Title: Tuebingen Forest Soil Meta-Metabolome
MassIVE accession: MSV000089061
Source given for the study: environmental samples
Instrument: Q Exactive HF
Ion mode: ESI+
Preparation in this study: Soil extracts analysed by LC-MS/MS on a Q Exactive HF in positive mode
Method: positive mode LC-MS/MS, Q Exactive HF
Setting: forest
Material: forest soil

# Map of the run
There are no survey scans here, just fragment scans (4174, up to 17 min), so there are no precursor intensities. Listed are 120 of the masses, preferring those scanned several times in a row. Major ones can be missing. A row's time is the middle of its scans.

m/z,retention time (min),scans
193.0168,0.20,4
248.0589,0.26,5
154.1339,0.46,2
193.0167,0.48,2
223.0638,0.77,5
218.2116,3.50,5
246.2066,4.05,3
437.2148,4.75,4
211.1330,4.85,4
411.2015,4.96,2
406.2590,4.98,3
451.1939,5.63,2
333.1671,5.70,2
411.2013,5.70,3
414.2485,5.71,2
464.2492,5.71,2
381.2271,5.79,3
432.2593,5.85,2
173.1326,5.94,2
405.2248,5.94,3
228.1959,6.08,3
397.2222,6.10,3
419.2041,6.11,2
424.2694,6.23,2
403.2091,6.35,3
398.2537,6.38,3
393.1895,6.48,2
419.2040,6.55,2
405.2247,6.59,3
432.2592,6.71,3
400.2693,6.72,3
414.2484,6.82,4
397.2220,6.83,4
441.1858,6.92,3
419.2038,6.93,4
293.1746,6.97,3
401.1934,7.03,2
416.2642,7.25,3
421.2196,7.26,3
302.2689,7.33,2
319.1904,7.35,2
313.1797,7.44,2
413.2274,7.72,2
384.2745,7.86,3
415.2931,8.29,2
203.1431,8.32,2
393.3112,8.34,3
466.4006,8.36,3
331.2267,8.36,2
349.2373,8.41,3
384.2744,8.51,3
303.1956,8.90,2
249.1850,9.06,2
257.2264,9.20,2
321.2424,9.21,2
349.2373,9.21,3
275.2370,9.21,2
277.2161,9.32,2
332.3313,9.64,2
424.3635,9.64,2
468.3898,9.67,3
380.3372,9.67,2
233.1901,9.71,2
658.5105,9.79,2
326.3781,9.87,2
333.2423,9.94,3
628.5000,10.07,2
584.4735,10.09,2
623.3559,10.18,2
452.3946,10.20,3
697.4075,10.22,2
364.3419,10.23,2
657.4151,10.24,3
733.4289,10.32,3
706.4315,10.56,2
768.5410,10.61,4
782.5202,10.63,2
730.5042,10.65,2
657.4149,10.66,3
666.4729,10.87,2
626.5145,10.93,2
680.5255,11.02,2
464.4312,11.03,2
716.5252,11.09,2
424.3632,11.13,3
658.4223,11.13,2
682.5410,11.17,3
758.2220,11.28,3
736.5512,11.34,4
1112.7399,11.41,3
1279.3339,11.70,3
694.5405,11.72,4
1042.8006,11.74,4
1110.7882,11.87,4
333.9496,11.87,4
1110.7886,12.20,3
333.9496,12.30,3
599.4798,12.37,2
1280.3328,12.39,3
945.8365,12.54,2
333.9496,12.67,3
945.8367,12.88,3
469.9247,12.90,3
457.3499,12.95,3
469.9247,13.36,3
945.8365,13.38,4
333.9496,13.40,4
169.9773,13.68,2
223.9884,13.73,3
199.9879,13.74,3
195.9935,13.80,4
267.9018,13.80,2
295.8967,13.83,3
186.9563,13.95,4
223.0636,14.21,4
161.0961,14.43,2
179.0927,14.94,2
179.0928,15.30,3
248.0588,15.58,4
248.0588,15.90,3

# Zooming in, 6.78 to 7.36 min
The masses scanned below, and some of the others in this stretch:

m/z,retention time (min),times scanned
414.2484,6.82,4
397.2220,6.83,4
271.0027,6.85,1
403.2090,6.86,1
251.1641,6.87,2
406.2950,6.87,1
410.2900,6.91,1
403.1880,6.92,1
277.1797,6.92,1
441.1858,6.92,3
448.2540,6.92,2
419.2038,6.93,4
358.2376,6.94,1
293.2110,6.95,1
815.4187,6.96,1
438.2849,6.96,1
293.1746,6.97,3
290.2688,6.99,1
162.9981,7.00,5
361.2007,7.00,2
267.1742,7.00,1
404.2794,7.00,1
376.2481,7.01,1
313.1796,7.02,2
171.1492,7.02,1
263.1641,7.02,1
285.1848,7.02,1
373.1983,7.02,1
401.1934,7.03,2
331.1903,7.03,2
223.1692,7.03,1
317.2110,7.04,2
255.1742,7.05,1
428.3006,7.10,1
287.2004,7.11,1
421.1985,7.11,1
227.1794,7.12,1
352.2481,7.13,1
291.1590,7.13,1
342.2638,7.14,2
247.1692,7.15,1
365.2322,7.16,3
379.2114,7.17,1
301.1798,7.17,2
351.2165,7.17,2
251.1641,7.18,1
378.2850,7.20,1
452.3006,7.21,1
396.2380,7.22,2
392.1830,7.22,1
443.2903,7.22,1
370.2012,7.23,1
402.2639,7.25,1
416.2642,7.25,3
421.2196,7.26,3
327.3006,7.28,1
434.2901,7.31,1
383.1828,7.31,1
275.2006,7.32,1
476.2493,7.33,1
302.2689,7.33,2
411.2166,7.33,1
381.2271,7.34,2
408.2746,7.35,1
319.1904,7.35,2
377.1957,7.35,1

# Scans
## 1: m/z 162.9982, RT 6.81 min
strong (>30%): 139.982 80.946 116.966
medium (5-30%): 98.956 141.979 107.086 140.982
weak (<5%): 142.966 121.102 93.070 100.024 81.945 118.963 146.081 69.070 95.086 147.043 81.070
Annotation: Likely inorganic or metal-containing ion.

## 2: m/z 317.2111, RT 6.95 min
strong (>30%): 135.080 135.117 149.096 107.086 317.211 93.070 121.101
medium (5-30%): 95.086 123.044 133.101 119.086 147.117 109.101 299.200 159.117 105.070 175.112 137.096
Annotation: Composition C20H29O3+; not identified further.
Peak assignments:
317.211: C20H29O3+ (precursor)
175.112: C12H15O+ (loss of C8H14O2)
159.117: C12H15+ (loss of C8H14O3)
149.096: C10H13O+ (loss of C10H16O2)
147.117: C11H15+ (loss of C9H14O3)
137.096: C9H13O+ (loss of C11H16O2)
135.117: C10H15+ (loss of C10H14O3)
135.080: C9H11O+ (loss of C11H18O2)
123.044: C7H7O2+ (loss of C13H22O)
119.086: C9H11+ (loss of C11H18O3)
109.101: C8H13+
107.086: C8H11+
105.070: C8H9+
95.086: C7H11+
93.070: C7H9+

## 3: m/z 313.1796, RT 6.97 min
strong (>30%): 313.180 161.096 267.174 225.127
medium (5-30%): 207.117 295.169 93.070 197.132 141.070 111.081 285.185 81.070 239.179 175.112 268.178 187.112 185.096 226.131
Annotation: Composition C20H25O3+; not identified further.
Peak assignments:
313.180: C20H25O3+ (precursor)
295.169: C20H23O2+ (loss of H2O)
285.185: C19H25O2+ (loss of CO)
267.174: C19H23O+ (loss of CH2O2)
239.179: C18H23+ (loss of C2H2O3)
225.127: C16H17O+ (loss of C4H8O2)
207.117: C16H15+ (loss of C4H10O3)
197.132: C15H17+ (loss of C5H8O3)
187.112: C13H15O+ (loss of C7H10O2)
185.096: C13H13O+ (loss of C7H12O2)
175.112: C12H15O+ (loss of C8H10O2)
161.096: C11H13O+ (loss of C9H12O2)
141.070: C11H9+ (loss of C9H16O3)
111.081: C7H11O+
93.070: C7H9+
81.070: C6H9+

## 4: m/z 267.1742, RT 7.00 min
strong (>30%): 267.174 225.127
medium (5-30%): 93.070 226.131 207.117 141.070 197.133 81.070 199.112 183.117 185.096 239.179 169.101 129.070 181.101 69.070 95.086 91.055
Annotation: Composition C19H23O+; not identified further.
Peak assignments:
267.174: C19H23O+ (precursor)
239.179: C18H23+ (loss of CO)
225.127: C16H17O+ (loss of C3H6)
207.117: C16H15+ (loss of C3H8O)
199.112: C14H15O+ (loss of C5H8)
197.133: C15H17+ (loss of C4H6O)
185.096: C13H13O+ (loss of C6H10)
183.117: C14H15+ (loss of C5H8O)
181.101: C14H13+ (loss of C5H10O)
169.101: C13H13+ (loss of C6H10O)
141.070: C11H9+ (loss of C8H14O)
129.070: C10H9+ (loss of C9H14O)
95.086: C7H11+ (loss of C12H12O)
93.070: C7H9+ (loss of C12H14O)
91.055: C7H7+ (loss of C12H16O)
81.070: C6H9+ (loss of C13H14O)
69.070: C5H9+ (loss of C14H14O)

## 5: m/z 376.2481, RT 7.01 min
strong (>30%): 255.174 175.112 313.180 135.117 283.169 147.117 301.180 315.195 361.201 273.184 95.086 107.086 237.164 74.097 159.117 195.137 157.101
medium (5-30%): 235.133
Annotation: Composition C22H34NO4+; not identified further.
Peak assignments:
313.180: C20H25O3+
301.180: C19H25O3+ (loss of C3H9NO)
283.169: C19H23O2+
255.174: C18H23O+ (loss of C4H11NO3)
235.133: C14H19O3+ (loss of C8H15NO)
195.137: C12H19O2+ (loss of C10H15NO2)
175.112: C12H15O+
159.117: C12H15+
157.101: C12H13+
147.117: C11H15+
135.117: C10H15+
107.086: C8H11+
95.086: C7H11+

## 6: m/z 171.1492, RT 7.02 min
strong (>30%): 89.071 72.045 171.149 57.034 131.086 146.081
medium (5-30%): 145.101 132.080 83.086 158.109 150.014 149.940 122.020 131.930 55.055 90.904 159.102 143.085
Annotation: Likely formula C9H18N2O ([M+H]+, ion C9H19N2O+).
Peak assignments:
171.149: C9H19N2O+ (precursor)
89.071: C3H9N2O+ (loss of C6H10)
83.086: C6H11+ (loss of C3H8N2O)
72.045: C3H6NO+ (loss of C6H13N)
57.034: C3H5O+ (loss of C6H14N2)
55.055: C4H7+ (loss of C5H12N2O)

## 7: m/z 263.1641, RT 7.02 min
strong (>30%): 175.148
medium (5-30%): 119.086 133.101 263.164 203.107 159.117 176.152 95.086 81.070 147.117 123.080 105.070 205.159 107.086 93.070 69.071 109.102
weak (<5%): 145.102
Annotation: Composition C16H23O3+; not identified further.
Peak assignments:
263.164: C16H23O3+ (precursor)
205.159: C14H21O+ (loss of C2H2O2)
203.107: C13H15O2+ (loss of C3H8O)
175.148: C13H19+ (loss of C3H4O3)
159.117: C12H15+ (loss of C4H8O3)
147.117: C11H15+ (loss of C5H8O3)
123.080: C8H11O+ (loss of C8H12O2)
119.086: C9H11+ (loss of C7H12O3)
109.102: C8H13+ (loss of C8H10O3)
107.086: C8H11+ (loss of C8H12O3)
105.070: C8H9+ (loss of C8H14O3)
95.086: C7H11+ (loss of C9H12O3)
93.070: C7H9+ (loss of C9H14O3)
81.070: C6H9+ (loss of C10H14O3)
69.071: C5H9+ (loss of C11H14O3)

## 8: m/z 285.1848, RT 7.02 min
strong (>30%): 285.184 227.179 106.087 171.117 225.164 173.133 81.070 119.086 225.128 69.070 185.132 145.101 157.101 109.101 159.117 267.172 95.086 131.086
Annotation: Composition C19H25O2+; not identified further.
Peak assignments:
285.184: C19H25O2+ (precursor)
227.179: C17H23+ (loss of C2H2O2)
225.164: C17H21+ (loss of C2H4O2)
225.128: C16H17O+ (loss of C3H8O)
185.132: C14H17+ (loss of C5H8O2)
173.133: C13H17+ (loss of C6H8O2)
171.117: C13H15+ (loss of C6H10O2)
159.117: C12H15+ (loss of C7H10O2)
157.101: C12H13+ (loss of C7H12O2)
145.101: C11H13+ (loss of C8H12O2)
131.086: C10H11+ (loss of C9H14O2)
119.086: C9H11+ (loss of C10H14O2)
109.101: C8H13+ (loss of C11H12O2)
95.086: C7H11+ (loss of C12H14O2)
81.070: C6H9+
69.070: C5H9+

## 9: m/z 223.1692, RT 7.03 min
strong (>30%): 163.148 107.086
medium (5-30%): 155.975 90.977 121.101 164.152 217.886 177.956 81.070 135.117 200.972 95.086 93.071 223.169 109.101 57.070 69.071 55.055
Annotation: Composition C14H23O2+; not identified further.
Peak assignments:
223.169: C14H23O2+ (precursor)
163.148: C12H19+ (loss of C2H4O2)
135.117: C10H15+ (loss of C4H8O2)
109.101: C8H13+ (loss of C6H10O2)
107.086: C8H11+ (loss of C6H12O2)
95.086: C7H11+ (loss of C7H12O2)
93.071: C7H9+ (loss of C7H14O2)
81.070: C6H9+ (loss of C8H14O2)
69.071: C5H9+ (loss of C9H14O2)
57.070: C4H9+ (loss of C10H14O2)
55.055: C4H7+ (loss of C10H16O2)
Candidates for C14H22O2 [M+H]+, with the chance of each:
COC(=O)C1CCC2C(=CCCC2(C)C)C1: 14%
[1-ethenyl-2-(3-methylbut-2-enyl)cyclopentyl] acetate, C=CC1(OC(C)=O)CCCC1CC=C(C)C: 12%
COC(=O)C1CCCC2C1=CCCC2(C)C: 8%
something else: 66%

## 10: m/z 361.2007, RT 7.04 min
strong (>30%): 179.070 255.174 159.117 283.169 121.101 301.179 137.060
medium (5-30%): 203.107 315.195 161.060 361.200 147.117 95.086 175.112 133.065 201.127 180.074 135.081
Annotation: Composition C21H29O5+; not identified further.
Peak assignments:
361.200: C21H29O5+ (precursor)
283.169: C19H23O2+ (loss of C2H6O3)
255.174: C18H23O+ (loss of C3H6O4)
203.107: C13H15O2+ (loss of C8H14O3)
201.127: C14H17O+ (loss of C7H12O4)
179.070: C10H11O3+ (loss of C11H18O2)
175.112: C12H15O+ (loss of C9H14O4)
161.060: C10H9O2+
159.117: C12H15+
147.117: C11H15+
137.060: C8H9O2+
135.081: C9H11O+
133.065: C9H9O+
95.086: C7H11+

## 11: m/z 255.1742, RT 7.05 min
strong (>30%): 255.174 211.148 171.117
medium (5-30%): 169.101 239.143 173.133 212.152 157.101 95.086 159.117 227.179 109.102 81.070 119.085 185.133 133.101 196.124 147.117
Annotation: Composition C18H23O+; not identified further.
Peak assignments:
255.174: C18H23O+ (precursor)
239.143: C17H19O+ (loss of CH4)
227.179: C17H23+ (loss of CO)
211.148: C16H19+ (loss of C2H4O)
196.124: C15H16+•
185.133: C14H17+ (loss of C4H6O)
173.133: C13H17+ (loss of C5H6O)
171.117: C13H15+ (loss of C5H8O)
169.101: C13H13+ (loss of C5H10O)
159.117: C12H15+ (loss of C6H8O)
157.101: C12H13+ (loss of C6H10O)
147.117: C11H15+ (loss of C7H8O)
119.085: C9H11+ (loss of C9H12O)
109.102: C8H13+ (loss of C10H10O)
95.086: C7H11+ (loss of C11H12O)
81.070: C6H9+ (loss of C12H14O)

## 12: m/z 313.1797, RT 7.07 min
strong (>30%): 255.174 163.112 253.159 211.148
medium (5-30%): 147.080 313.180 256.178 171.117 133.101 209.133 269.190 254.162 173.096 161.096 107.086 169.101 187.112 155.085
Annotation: Composition C20H25O3+; not identified further.
Peak assignments:
313.180: C20H25O3+ (precursor)
269.190: C19H25O+ (loss of CO2)
255.174: C18H23O+ (loss of C2H2O2)
253.159: C18H21O+ (loss of C2H4O2)
211.148: C16H19+ (loss of C4H6O3)
209.133: C16H17+ (loss of C4H8O3)
187.112: C13H15O+ (loss of C7H10O2)
173.096: C12H13O+ (loss of C8H12O2)
171.117: C13H15+ (loss of C7H10O3)
169.101: C13H13+ (loss of C7H12O3)
163.112: C11H15O+ (loss of C9H10O2)
161.096: C11H13O+ (loss of C9H12O2)
155.085: C12H11+ (loss of C8H14O3)
147.080: C10H11O+ (loss of C10H14O2)
107.086: C8H11+

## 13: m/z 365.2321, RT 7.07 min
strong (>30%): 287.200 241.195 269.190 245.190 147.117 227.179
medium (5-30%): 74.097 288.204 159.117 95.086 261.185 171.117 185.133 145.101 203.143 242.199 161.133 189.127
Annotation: Likely formula C21H32O5 ([M+H]+, ion C21H33O5+).
Peak assignments:
287.200: C19H27O2+ (loss of C2H6O3)
269.190: C19H25O+
261.185: C17H25O2+ (loss of C4H8O3)
245.190: C17H25O+ (loss of C4H8O4)
241.195: C18H25+ (loss of C3H8O5)
227.179: C17H23+ (loss of C4H10O5)
203.143: C14H19O+ (loss of C7H14O4)
189.127: C13H17O+ (loss of C8H16O4)
185.133: C14H17+ (loss of C7H16O5)
171.117: C13H15+ (loss of C8H18O5)
161.133: C12H17+
159.117: C12H15+
147.117: C11H15+
145.101: C11H13+
95.086: C7H11+

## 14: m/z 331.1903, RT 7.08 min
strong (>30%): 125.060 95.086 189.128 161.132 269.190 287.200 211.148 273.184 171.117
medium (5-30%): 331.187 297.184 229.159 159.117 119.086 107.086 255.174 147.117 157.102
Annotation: Composition C20H27O4+; not identified further.
Peak assignments:
287.200: C19H27O2+ (loss of CO2)
269.190: C19H25O+ (loss of CH2O3)
255.174: C18H23O+ (loss of C2H4O3)
229.159: C16H21O+ (loss of C4H6O3)
211.148: C16H19+ (loss of C4H8O4)
189.128: C13H17O+ (loss of C7H10O3)
171.117: C13H15+ (loss of C7H12O4)
161.132: C12H17+ (loss of C8H10O4)
159.117: C12H15+ (loss of C8H12O4)
157.102: C12H13+ (loss of C8H14O4)
147.117: C11H15+ (loss of C9H12O4)
125.060: C7H9O2+
119.086: C9H11+
107.086: C8H11+
95.086: C7H11+

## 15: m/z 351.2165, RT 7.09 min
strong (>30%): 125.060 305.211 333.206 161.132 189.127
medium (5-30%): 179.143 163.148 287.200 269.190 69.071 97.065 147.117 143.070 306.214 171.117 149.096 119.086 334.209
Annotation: Likely formula C20H30O5 ([M+H]+, ion C20H31O5+).
Peak assignments:
305.211: C19H29O3+ (loss of CH2O2)
287.200: C19H27O2+ (loss of CH2O2 + H2O)
269.190: C19H25O+
189.127: C13H17O+ (loss of C7H14O4)
179.143: C12H19O+ (loss of C8H12O4)
171.117: C13H15+ (loss of C7H16O5)
163.148: C12H19+ (loss of C8H12O5)
161.132: C12H17+ (loss of C8H14O5)
149.096: C10H13O+
147.117: C11H15+
143.070: C7H11O3+
125.060: C7H9O2+
119.086: C9H11+
97.065: C6H9O+
69.071: C5H9+

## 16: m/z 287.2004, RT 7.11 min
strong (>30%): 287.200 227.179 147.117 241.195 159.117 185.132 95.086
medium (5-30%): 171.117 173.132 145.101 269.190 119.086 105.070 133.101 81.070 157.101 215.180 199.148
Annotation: Composition C19H27O2+; not identified further.
Peak assignments:
287.200: C19H27O2+ (precursor)
269.190: C19H25O+ (loss of H2O)
241.195: C18H25+ (loss of CH2O2)
227.179: C17H23+ (loss of C2H4O2)
215.180: C16H23+ (loss of C3H4O2)
199.148: C15H19+ (loss of C4H8O2)
185.132: C14H17+ (loss of C5H10O2)
173.132: C13H17+ (loss of C6H10O2)
171.117: C13H15+ (loss of C6H12O2)
159.117: C12H15+ (loss of C7H12O2)
157.101: C12H13+ (loss of C7H14O2)
147.117: C11H15+ (loss of C8H12O2)
145.101: C11H13+ (loss of C8H14O2)
119.086: C9H11+ (loss of C10H16O2)
105.070: C8H9+ (loss of C11H18O2)
95.086: C7H11+ (loss of C12H16O2)
81.070: C6H9+

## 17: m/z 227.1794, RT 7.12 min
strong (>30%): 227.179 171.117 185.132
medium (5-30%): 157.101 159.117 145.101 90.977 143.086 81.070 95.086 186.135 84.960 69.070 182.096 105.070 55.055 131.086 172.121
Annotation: Composition C17H23+; not identified further.
Peak assignments:
227.179: C17H23+ (precursor)
185.132: C14H17+ (loss of C3H6)
171.117: C13H15+ (loss of C4H8)
159.117: C12H15+ (loss of C5H8)
157.101: C12H13+ (loss of C5H10)
145.101: C11H13+ (loss of C6H10)
143.086: C11H11+ (loss of C6H12)
131.086: C10H11+ (loss of C7H12)
105.070: C8H9+ (loss of C9H14)
95.086: C7H11+ (loss of C10H12)
81.070: C6H9+ (loss of C11H14)
69.070: C5H9+ (loss of C12H14)
55.055: C4H7+ (loss of C13H16)

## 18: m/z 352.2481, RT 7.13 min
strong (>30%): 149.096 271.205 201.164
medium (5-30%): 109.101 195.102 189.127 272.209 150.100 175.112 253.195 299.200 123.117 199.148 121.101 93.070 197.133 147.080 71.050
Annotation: Likely formula C20H30O4 ([M+NH4]+, ion C20H34NO4+). Class: Prenol lipids.
Peak assignments:
299.200: C20H27O2+ (loss of 2 H2O + NH3)
271.205: C19H27O+
201.164: C15H21+ (loss of C5H13NO4)
195.102: C11H15O3+ (loss of C9H19NO)
189.127: C13H17O+ (loss of C7H17NO3)
175.112: C12H15O+ (loss of C8H19NO3)
149.096: C10H13O+
147.080: C10H11O+
123.117: C9H15+
109.101: C8H13+
93.070: C7H9+
71.050: C4H7O+

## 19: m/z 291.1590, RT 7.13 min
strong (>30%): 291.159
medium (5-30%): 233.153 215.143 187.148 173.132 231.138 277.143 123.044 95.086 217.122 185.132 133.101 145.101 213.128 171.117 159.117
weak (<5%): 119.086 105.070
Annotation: Composition C17H23O4+; not identified further.
Peak assignments:
291.159: C17H23O4+ (precursor)
233.153: C15H21O2+ (loss of C2H2O2)
231.138: C15H19O2+ (loss of C2H4O2)
217.122: C14H17O2+ (loss of C3H6O2)
215.143: C15H19O+ (loss of C2H4O3)
213.128: C15H17O+ (loss of C2H6O3)
187.148: C14H19+ (loss of C3H4O4)
185.132: C14H17+ (loss of C3H6O4)
173.132: C13H17+ (loss of C4H6O4)
171.117: C13H15+ (loss of C4H8O4)
159.117: C12H15+ (loss of C5H8O4)
145.101: C11H13+ (loss of C6H10O4)
123.044: C7H7O2+ (loss of C10H16O2)
119.086: C9H11+ (loss of C8H12O4)
105.070: C8H9+ (loss of C9H14O4)
95.086: C7H11+ (loss of C10H12O4)

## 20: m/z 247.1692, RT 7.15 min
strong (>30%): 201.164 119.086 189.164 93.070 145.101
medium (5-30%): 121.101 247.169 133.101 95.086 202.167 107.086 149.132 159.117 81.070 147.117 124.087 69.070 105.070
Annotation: Composition C16H23O2+; not identified further.
Peak assignments:
247.169: C16H23O2+ (precursor)
201.164: C15H21+ (loss of CH2O2)
189.164: C14H21+ (loss of C2H2O2)
159.117: C12H15+ (loss of C4H8O2)
149.132: C11H17+ (loss of C5H6O2)
147.117: C11H15+ (loss of C5H8O2)
145.101: C11H13+ (loss of C5H10O2)
119.086: C9H11+ (loss of C7H12O2)
107.086: C8H11+ (loss of C8H12O2)
105.070: C8H9+ (loss of C8H14O2)
95.086: C7H11+ (loss of C9H12O2)
93.070: C7H9+ (loss of C9H14O2)
81.070: C6H9+ (loss of C10H14O2)
69.070: C5H9+ (loss of C11H14O2)

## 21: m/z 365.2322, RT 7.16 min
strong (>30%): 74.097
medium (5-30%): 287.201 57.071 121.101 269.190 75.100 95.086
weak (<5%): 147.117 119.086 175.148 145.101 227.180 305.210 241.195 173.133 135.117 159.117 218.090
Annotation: Likely formula C21H32O5 ([M+H]+, ion C21H33O5+). Much of the strong signal is not assigned to this ion.

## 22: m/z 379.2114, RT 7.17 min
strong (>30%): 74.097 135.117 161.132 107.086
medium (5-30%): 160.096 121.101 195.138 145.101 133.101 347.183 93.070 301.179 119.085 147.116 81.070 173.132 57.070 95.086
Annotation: Likely formula C21H30O6 ([M+H]+, ion C21H31O6+).
Peak assignments:
195.138: C12H19O2+ (loss of C9H12O4)
173.132: C13H17+
161.132: C12H17+
147.116: C11H15+
145.101: C11H13+
135.117: C10H15+
119.085: C9H11+
107.086: C8H11+
95.086: C7H11+
93.070: C7H9+
81.070: C6H9+
57.070: C4H9+

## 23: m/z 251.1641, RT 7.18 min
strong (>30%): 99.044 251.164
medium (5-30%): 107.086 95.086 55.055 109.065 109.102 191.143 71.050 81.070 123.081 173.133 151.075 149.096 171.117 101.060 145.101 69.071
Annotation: Likely formula C15H22O3 ([M+H]+, ion C15H23O3+).
Peak assignments:
251.164: C15H23O3+ (precursor)
191.143: C13H19O+ (loss of C2H4O2)
173.133: C13H17+ (loss of C2H6O3)
171.117: C13H15+
151.075: C9H11O2+ (loss of C6H12O)
149.096: C10H13O+ (loss of C5H10O2)
145.101: C11H13+ (loss of C4H10O3)
123.081: C8H11O+ (loss of C7H12O2)
109.102: C8H13+ (loss of C7H10O3)
109.065: C7H9O+ (loss of C8H14O2)
107.086: C8H11+ (loss of C7H12O3)
101.060: C5H9O2+ (loss of C10H14O)
99.044: C5H7O2+ (loss of C10H16O)
95.086: C7H11+ (loss of C8H12O3)
81.070: C6H9+ (loss of C9H14O3)
71.050: C4H7O+ (loss of C11H16O2)
69.071: C5H9+ (loss of C10H14O3)
55.055: C4H7+ (loss of C11H16O3)

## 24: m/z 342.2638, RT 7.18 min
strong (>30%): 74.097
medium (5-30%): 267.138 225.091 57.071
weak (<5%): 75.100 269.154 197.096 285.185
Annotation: Composition C19H36NO4+; not identified further. This ion alone may not settle the call.
Peak assignments:
74.097: C4H12N+
57.071: C4H9+

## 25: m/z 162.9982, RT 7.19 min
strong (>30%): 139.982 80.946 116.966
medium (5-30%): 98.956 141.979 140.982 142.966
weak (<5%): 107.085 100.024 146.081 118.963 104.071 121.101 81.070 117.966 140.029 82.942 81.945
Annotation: Likely inorganic or metal-containing ion.

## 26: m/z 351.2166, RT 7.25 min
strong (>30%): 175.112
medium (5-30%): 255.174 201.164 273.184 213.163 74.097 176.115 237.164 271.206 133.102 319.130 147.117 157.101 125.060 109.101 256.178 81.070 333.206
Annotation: Likely formula C20H30O5 ([M+H]+, ion C20H31O5+).
Peak assignments:
333.206: C20H29O4+ (loss of H2O)
271.206: C19H27O+ (loss of CH4O4)
255.174: C18H23O+
237.164: C18H21+
213.163: C16H21+ (loss of C4H10O5)
201.164: C15H21+ (loss of C5H10O5)
175.112: C12H15O+ (loss of C8H16O4)
157.101: C12H13+ (loss of C8H18O5)
147.117: C11H15+
125.060: C7H9O2+
109.101: C8H13+
81.070: C6H9+
Candidates for C20H30O5 [M+H]+, with the chance of each:
CCC=CCC1=C(CCCCC(CCC(=O)O)OC(C)=O)CCC1=O: 47%
COC(=O)C1(C)CCCC2(C)C1CCC13OC1(C(C)C)OC(=O)CC23: 8%
COC(=O)C1(C)CCCC2(C)C3CCC(=O)CC3(CC(=O)O)CCC12: 6%
C=C1CCC2C(C)(CCC(C(C)(C)C=O)C2(C)C(=O)O)C1C(=O)OC: 3%
something else: 36%

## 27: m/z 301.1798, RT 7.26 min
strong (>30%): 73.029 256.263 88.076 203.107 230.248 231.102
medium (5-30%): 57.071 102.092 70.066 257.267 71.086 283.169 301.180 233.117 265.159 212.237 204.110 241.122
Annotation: Precursor loses H2O to 283.169. By mass alone: 102.092 C5H12NO+, 88.076 C4H10NO+, 73.029 C3H5O2+, 71.086 C5H11+, 70.066 C4H8N+. Often a marker: 70.066 (proline immonium); isomers are possible. No confident formula. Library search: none.

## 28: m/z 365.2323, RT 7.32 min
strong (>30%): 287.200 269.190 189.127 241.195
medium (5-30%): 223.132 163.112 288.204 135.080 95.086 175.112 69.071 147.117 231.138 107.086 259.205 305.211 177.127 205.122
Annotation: Level 3: related to the [M+H]+ ion of 5-[5-(acetyloxymethyl)-1,2,4a-trimethyl-7-oxo-3,4,8,8a-tetrahydro-2H-naphthalen-1-yl]-3-methylpentanoic acid, CC(=O)OCC1=CC(=O)CC2C1(C)CCC(C)C2(C)CCC(C)CC(=O)O, with -CH2 (-14.0157 Da). Ion C21H33O5+, neutral C21H32O5. The formula is firmer than the structure.
Peak assignments:
287.200: C19H27O2+ (loss of C2H6O3)
269.190: C19H25O+
259.205: C18H27O+ (loss of C3H6O4)
241.195: C18H25+ (loss of C3H8O5)
231.138: C15H19O2+ (loss of C6H14O3)
189.127: C13H17O+ (loss of C8H16O4)
177.127: C12H17O+ (loss of C9H16O4)
175.112: C12H15O+ (loss of C9H18O4)
163.112: C11H15O+
147.117: C11H15+
135.080: C9H11O+
107.086: C8H11+
95.086: C7H11+
69.071: C5H9+

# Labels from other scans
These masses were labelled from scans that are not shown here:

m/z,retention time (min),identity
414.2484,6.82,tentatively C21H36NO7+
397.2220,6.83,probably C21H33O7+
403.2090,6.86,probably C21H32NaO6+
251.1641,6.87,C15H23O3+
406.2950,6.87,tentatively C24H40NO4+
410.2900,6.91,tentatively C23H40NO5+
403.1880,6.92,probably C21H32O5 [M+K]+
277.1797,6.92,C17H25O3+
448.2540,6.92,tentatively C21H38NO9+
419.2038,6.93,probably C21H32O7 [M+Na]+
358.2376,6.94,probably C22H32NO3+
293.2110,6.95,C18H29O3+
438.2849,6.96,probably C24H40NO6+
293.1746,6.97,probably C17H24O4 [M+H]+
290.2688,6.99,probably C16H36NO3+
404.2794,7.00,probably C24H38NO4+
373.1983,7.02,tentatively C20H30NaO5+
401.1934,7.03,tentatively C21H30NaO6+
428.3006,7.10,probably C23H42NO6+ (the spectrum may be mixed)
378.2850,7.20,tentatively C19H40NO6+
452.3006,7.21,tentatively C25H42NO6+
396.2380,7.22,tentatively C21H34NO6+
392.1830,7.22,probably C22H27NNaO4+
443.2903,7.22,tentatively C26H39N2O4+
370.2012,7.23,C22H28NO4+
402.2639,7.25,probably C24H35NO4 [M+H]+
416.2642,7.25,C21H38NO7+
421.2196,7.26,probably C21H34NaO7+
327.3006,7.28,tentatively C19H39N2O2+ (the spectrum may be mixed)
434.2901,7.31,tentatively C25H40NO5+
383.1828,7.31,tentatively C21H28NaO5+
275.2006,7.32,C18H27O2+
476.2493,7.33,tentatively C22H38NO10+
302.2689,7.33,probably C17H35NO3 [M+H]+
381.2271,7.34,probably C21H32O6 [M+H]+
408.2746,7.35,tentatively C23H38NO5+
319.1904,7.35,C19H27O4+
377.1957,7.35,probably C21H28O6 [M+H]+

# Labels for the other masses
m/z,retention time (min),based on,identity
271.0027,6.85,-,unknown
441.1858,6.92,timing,probably [M+2Na-H]+ of the molecule that gives 419.2038 (C21H32O7)
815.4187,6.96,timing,probably [2M+Na]+ of the molecule that gives 419.2038 (C21H32O7)
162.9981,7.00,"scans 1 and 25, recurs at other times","probably an inorganic or metal-containing ion (perhaps background, or a peak's tail)"
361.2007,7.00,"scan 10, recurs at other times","C21H29O5+ (perhaps background, or a peak's tail)"
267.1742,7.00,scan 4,C19H23O+
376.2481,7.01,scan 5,C22H34NO4+
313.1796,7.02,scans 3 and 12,C20H25O3+
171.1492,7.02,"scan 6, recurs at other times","probably C9H18N2O [M+H]+ (perhaps background, or a peak's tail)"
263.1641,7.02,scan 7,C16H23O3+
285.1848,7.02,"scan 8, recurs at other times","C19H25O2+ (perhaps background, or a peak's tail)"
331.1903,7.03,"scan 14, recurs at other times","C20H27O4+ (perhaps background, or a peak's tail)"
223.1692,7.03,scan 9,C14H23O2+
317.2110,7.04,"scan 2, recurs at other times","C20H29O3+ (perhaps background, or a peak's tail)"
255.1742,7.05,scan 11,C18H23O+
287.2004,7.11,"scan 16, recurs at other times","C19H27O2+ (perhaps background, or a peak's tail)"
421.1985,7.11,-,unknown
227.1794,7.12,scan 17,C17H23+
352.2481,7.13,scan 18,probably C20H30O4 [M+NH4]+
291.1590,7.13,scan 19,C17H23O4+
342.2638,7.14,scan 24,probably C19H36NO4+
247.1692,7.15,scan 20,C16H23O2+
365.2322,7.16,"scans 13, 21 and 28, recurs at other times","probably C21H32O5 [M+H]+ (perhaps background, or a peak's tail)"
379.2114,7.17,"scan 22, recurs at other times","probably C21H30O6 [M+H]+ (perhaps background, or a peak's tail)"
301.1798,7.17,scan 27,unknown
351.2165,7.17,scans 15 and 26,probably C20H30O5 [M+H]+
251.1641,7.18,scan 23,probably C15H22O3 [M+H]+
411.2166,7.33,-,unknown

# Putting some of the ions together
- At 6.93 min, 3 masses probably come from one molecule, C21H32O7: 419.2038 [M+Na]+, 441.1858 [M+2Na-H]+ and 815.4187 [2M+Na]+.